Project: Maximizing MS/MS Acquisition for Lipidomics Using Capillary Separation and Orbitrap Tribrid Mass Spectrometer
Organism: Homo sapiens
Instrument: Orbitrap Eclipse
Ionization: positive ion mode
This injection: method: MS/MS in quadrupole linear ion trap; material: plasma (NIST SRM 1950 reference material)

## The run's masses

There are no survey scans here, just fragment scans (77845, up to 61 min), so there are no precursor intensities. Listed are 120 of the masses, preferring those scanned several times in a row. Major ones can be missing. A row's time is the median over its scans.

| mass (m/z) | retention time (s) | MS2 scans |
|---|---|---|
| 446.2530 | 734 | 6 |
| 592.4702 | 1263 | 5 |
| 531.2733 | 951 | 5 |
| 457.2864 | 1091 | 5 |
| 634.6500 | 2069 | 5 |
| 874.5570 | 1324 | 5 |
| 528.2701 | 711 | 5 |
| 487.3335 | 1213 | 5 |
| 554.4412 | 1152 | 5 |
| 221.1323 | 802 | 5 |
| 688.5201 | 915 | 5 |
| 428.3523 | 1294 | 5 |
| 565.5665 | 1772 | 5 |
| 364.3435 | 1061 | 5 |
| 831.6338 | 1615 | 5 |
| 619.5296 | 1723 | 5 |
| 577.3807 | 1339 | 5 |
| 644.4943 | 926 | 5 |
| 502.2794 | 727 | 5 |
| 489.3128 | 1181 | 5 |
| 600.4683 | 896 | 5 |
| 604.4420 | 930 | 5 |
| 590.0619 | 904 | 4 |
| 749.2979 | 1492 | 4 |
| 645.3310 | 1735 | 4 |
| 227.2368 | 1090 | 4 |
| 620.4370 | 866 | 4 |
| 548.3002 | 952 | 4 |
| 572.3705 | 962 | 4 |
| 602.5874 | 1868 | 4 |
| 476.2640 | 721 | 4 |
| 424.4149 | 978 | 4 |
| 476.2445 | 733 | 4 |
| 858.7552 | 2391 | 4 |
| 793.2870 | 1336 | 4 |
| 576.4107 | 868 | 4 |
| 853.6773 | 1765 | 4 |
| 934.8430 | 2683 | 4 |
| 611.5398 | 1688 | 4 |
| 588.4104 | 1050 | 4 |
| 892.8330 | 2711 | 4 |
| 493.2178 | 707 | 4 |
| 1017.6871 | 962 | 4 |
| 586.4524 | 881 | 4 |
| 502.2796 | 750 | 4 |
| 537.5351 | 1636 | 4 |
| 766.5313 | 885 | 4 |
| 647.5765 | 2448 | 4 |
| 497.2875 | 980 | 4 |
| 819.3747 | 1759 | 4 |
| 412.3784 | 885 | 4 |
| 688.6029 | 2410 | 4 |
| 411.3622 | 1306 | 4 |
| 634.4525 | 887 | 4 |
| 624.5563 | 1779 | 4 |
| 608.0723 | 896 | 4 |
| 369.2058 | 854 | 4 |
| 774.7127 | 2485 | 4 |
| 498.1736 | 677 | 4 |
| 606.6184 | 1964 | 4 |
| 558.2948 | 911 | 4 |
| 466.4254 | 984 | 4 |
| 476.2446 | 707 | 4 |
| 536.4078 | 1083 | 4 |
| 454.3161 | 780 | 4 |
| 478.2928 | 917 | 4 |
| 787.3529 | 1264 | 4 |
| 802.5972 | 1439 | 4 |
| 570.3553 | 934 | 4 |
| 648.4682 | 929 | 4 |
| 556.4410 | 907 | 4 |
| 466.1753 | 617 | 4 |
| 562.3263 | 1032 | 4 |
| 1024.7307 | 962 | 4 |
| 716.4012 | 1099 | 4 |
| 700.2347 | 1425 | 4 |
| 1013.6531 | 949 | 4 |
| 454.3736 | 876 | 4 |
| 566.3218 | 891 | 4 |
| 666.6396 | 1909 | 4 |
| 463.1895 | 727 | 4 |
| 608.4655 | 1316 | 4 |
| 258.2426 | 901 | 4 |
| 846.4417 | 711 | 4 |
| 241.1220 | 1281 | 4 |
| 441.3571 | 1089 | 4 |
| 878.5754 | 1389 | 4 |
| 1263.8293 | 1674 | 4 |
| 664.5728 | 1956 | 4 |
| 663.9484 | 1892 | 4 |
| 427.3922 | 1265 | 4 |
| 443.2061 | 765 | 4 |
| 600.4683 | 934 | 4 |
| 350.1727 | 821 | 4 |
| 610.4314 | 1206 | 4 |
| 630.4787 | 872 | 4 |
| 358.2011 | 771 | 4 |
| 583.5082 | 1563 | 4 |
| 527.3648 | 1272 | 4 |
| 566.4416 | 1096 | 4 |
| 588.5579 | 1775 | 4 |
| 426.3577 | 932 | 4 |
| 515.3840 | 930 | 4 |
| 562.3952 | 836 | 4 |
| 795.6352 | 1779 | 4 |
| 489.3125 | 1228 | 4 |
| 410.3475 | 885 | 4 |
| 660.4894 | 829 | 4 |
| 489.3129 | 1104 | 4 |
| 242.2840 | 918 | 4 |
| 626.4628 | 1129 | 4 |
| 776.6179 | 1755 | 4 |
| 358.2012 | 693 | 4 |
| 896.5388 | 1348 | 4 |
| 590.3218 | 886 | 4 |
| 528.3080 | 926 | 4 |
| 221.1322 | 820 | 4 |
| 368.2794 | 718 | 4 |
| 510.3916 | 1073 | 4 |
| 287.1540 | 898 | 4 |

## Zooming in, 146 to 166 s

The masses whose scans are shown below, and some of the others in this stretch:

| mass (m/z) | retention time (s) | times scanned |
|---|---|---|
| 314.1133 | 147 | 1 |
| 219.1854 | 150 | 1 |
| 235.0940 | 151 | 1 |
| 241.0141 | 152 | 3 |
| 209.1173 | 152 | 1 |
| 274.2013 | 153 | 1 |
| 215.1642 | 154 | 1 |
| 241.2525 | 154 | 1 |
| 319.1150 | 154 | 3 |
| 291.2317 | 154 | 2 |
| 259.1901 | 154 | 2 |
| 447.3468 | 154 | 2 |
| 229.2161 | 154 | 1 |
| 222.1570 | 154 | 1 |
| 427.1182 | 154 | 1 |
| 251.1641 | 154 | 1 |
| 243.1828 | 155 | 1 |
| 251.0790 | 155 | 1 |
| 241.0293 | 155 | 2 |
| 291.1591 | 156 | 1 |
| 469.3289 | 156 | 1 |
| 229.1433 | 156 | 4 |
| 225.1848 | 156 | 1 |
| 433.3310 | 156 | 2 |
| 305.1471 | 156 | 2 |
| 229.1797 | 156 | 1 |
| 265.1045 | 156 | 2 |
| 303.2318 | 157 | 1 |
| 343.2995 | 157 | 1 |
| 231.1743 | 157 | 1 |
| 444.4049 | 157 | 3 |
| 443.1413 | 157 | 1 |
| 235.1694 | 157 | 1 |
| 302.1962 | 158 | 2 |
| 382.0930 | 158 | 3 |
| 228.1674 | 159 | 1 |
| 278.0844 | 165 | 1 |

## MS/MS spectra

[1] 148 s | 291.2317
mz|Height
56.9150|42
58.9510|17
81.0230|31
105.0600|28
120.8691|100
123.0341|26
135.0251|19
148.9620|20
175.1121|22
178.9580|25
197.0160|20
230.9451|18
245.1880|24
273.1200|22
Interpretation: Best ion formula, uncertain: C19H31O2+. Some main peaks are unassigned, so the spectrum may be mixed.

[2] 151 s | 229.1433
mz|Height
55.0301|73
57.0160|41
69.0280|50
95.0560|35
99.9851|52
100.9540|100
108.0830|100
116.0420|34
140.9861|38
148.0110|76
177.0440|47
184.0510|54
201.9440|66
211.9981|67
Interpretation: Formula: undetermined. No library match.

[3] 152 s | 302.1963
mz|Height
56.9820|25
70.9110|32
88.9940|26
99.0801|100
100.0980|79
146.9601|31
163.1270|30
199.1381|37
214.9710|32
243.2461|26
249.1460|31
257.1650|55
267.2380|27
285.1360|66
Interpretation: C15H28NO5+; most likely C15H27NO5 as [M+H]+. No structure assigned. Some main peaks are unassigned, so the spectrum may be mixed.

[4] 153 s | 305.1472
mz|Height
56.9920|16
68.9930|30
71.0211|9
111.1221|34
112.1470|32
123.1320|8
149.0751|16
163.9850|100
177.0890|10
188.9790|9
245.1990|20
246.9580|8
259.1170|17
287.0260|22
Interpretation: Best ion formula, uncertain: C14H22N2NaO4+. This ion alone may not settle the call.

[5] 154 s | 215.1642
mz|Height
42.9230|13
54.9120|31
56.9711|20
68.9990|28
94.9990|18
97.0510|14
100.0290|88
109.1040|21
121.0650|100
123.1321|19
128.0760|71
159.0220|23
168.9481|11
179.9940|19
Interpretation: Best ion formula, uncertain: C12H23O3+. The call may need more than this one scan. Some main peaks are unassigned, so the spectrum may be mixed.

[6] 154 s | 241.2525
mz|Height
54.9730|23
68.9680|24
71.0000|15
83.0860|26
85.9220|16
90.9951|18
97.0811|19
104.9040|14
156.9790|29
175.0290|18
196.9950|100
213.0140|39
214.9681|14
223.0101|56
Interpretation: Best ion formula, uncertain: C16H33O+. Some main peaks are unassigned, so the spectrum may be mixed.

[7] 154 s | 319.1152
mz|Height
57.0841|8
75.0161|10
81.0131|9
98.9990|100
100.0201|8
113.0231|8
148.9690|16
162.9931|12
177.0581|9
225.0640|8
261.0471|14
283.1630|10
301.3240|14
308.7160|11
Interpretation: Best ion formula, uncertain: C15H20NaO6+. This ion alone may not settle the call. Some main peaks are unassigned, so the spectrum may be mixed.

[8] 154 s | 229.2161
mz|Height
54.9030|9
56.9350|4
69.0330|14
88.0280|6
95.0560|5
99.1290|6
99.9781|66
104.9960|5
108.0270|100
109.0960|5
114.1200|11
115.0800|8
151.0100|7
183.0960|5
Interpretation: Best ion formula, uncertain: C14H29O2+. Some main peaks are unassigned, so the spectrum may be mixed.

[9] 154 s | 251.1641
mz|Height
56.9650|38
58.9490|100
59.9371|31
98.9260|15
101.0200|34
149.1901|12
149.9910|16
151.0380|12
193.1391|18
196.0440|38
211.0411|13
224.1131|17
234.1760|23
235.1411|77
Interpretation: Best ion formula, uncertain: C15H23O3+. Some main peaks are unassigned, so the spectrum may be mixed.

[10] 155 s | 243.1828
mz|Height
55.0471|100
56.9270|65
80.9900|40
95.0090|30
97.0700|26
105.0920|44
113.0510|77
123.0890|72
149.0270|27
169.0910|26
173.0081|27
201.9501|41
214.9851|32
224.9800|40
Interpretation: Formula: undetermined. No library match.

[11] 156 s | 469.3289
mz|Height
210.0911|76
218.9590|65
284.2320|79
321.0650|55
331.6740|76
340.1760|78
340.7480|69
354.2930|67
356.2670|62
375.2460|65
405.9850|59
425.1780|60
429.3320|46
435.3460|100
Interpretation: Best ion formula, uncertain: C28H46NaO4+. This ion alone may not settle the call.

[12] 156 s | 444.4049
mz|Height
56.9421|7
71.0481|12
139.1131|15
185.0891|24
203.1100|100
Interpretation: Composition C26H54NO4+; not identified further. A better scan would help confirm this. Some main peaks are unassigned, so the spectrum may be mixed.

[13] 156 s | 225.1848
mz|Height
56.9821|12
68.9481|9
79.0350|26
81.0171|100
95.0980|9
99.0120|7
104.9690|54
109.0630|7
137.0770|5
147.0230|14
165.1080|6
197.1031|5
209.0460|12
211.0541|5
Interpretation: Composition C14H25O2+; not identified further. A better scan would help confirm this.

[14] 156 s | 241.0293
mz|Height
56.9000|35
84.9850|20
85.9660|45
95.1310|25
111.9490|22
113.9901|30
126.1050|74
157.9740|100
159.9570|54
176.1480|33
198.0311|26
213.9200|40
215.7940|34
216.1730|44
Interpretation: Best ion formula, uncertain: C12H10NaO2S+. This ion alone may not settle the call. Some main peaks are unassigned, so the spectrum may be mixed.

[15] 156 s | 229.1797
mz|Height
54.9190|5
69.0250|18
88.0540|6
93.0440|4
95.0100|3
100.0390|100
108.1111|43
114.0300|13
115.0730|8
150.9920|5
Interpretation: Best ion formula, uncertain: C13H25O3+. Some main peaks are unassigned, so the spectrum may be mixed.

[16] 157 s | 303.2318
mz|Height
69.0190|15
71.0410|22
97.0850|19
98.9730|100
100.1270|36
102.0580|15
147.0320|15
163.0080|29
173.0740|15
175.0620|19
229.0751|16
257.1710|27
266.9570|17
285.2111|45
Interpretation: Best ion formula, uncertain: C20H31O2+. Some main peaks are unassigned, so the spectrum may be mixed.

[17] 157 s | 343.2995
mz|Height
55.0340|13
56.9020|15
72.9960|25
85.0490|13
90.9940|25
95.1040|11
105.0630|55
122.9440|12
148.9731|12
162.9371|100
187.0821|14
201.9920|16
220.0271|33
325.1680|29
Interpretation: Formula: undetermined. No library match.

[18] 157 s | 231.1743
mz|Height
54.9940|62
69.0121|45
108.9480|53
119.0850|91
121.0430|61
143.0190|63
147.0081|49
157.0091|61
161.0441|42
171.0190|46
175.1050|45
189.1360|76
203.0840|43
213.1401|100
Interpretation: Formula: undetermined. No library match.

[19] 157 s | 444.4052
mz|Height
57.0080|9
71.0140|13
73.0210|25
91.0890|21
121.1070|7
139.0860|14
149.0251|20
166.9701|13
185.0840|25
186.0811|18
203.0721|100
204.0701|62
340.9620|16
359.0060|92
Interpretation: Best ion formula, uncertain: C26H54NO4+. Some main peaks are unassigned, so the spectrum may be mixed.

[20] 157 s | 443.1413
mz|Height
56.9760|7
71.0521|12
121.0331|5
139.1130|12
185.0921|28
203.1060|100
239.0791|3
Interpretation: Ranked ion formulas (unconfirmed): C17H23N4O10+ 0.16. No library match.

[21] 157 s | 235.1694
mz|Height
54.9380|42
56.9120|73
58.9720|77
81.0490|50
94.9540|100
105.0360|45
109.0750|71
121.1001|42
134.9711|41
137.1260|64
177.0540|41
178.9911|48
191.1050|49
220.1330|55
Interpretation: Best ion formula, uncertain: C15H23O2+. Some main peaks are unassigned, so the spectrum may be mixed.

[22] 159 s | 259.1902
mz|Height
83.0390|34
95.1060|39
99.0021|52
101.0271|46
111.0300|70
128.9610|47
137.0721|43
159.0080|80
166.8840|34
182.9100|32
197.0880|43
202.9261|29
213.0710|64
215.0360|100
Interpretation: Best ion formula, uncertain: C14H27O4+. Some main peaks are unassigned, so the spectrum may be mixed.

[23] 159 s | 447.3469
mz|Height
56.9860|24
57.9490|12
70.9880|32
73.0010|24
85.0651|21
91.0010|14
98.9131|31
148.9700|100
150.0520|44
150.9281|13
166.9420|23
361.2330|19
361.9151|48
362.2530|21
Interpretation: Best ion formula, uncertain: C28H47O4+. Some main peaks are unassigned, so the spectrum may be mixed.

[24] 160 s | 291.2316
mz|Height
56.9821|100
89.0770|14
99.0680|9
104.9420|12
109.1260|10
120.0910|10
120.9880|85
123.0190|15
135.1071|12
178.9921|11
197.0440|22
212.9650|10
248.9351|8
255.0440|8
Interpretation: Best ion formula, uncertain: C19H31O2+. A better scan would help confirm this. Some main peaks are unassigned, so the spectrum may be mixed.

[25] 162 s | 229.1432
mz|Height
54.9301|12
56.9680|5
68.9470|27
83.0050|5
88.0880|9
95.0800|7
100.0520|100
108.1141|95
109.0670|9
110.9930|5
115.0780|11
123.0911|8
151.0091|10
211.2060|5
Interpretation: Best ion formula, uncertain: C12H21O4+.

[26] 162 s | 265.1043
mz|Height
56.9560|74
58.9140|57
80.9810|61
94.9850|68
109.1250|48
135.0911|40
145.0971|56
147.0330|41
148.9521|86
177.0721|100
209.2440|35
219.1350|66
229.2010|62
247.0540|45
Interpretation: Best ion formula, uncertain: C12H18NaO5+. This ion alone may not settle the call. Some main peaks are unassigned, so the spectrum may be mixed.

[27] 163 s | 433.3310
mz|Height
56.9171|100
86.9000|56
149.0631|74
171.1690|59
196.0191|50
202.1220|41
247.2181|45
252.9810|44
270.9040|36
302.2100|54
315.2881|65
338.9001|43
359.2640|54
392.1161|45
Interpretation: Best ion formula, uncertain: C27H45O4+. Some main peaks are unassigned, so the spectrum may be mixed.

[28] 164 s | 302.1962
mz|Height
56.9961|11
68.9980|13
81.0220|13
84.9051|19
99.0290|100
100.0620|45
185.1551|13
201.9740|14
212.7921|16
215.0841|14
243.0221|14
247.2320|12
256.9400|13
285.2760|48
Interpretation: Composition C15H28NO5+; not identified further. A better scan would help confirm this. Some main peaks are unassigned, so the spectrum may be mixed.

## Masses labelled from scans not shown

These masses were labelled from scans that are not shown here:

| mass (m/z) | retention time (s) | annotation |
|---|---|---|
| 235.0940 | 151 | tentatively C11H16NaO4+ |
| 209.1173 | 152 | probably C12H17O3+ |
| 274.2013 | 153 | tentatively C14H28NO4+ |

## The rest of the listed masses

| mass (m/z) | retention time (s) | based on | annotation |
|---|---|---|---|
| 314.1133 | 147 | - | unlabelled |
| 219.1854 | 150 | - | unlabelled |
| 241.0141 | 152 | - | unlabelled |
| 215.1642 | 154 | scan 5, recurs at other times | tentatively C12H23O3+ (the spectrum may be mixed) (perhaps background, or a peak's tail) |
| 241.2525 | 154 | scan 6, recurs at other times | tentatively C16H33O+ (the spectrum may be mixed) (perhaps background, or a peak's tail) |
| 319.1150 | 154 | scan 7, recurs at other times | tentatively C15H20NaO6+ (the spectrum may be mixed) (perhaps background, or a peak's tail) |
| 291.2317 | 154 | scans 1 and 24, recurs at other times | tentatively C19H31O2+ (the spectrum may be mixed) (perhaps background, or a peak's tail) |
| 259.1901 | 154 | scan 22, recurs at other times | tentatively C14H27O4+ (the spectrum may be mixed) (perhaps background, or a peak's tail) |
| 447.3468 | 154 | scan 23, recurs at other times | tentatively C28H47O4+ (the spectrum may be mixed) (perhaps background, or a peak's tail) |
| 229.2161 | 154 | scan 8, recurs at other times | tentatively C14H29O2+ (the spectrum may be mixed) (perhaps background, or a peak's tail) |
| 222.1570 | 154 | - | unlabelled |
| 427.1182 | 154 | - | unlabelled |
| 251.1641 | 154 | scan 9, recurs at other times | tentatively C15H23O3+ (the spectrum may be mixed) (perhaps background, or a peak's tail) |
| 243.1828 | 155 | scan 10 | unlabelled |
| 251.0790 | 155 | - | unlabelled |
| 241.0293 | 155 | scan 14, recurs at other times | tentatively C12H10NaO2S+ (the spectrum may be mixed) (perhaps background, or a peak's tail) |
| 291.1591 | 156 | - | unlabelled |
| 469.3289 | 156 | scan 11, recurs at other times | tentatively C28H46NaO4+ (perhaps background, or a peak's tail) |
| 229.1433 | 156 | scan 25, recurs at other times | tentatively C12H21O4+ (perhaps background, or a peak's tail) |
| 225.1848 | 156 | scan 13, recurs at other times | probably C14H25O2+ (perhaps background, or a peak's tail) |
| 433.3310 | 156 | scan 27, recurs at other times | tentatively C27H45O4+ (the spectrum may be mixed) (perhaps background, or a peak's tail) |
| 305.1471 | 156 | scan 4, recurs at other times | tentatively C14H22N2NaO4+ (perhaps background, or a peak's tail) |
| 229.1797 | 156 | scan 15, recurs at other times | tentatively C13H25O3+ (the spectrum may be mixed) (perhaps background, or a peak's tail) |
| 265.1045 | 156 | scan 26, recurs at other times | tentatively C12H18NaO5+ (the spectrum may be mixed) (perhaps background, or a peak's tail) |
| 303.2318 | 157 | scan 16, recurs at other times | tentatively C20H31O2+ (the spectrum may be mixed) (perhaps background, or a peak's tail) |
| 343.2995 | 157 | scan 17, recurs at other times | unlabelled (perhaps background, or a peak's tail) |
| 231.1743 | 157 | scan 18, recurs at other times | unlabelled (perhaps background, or a peak's tail) |
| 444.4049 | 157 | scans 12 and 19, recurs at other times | probably C26H54NO4+ (the spectrum may be mixed) (perhaps background, or a peak's tail) |
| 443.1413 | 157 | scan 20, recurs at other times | unlabelled (perhaps background, or a peak's tail) |
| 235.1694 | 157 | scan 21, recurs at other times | tentatively C15H23O2+ (the spectrum may be mixed) (perhaps background, or a peak's tail) |
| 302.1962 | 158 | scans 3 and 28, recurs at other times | probably C15H27NO5 [M+H]+ (the spectrum may be mixed) (perhaps background, or a peak's tail) |
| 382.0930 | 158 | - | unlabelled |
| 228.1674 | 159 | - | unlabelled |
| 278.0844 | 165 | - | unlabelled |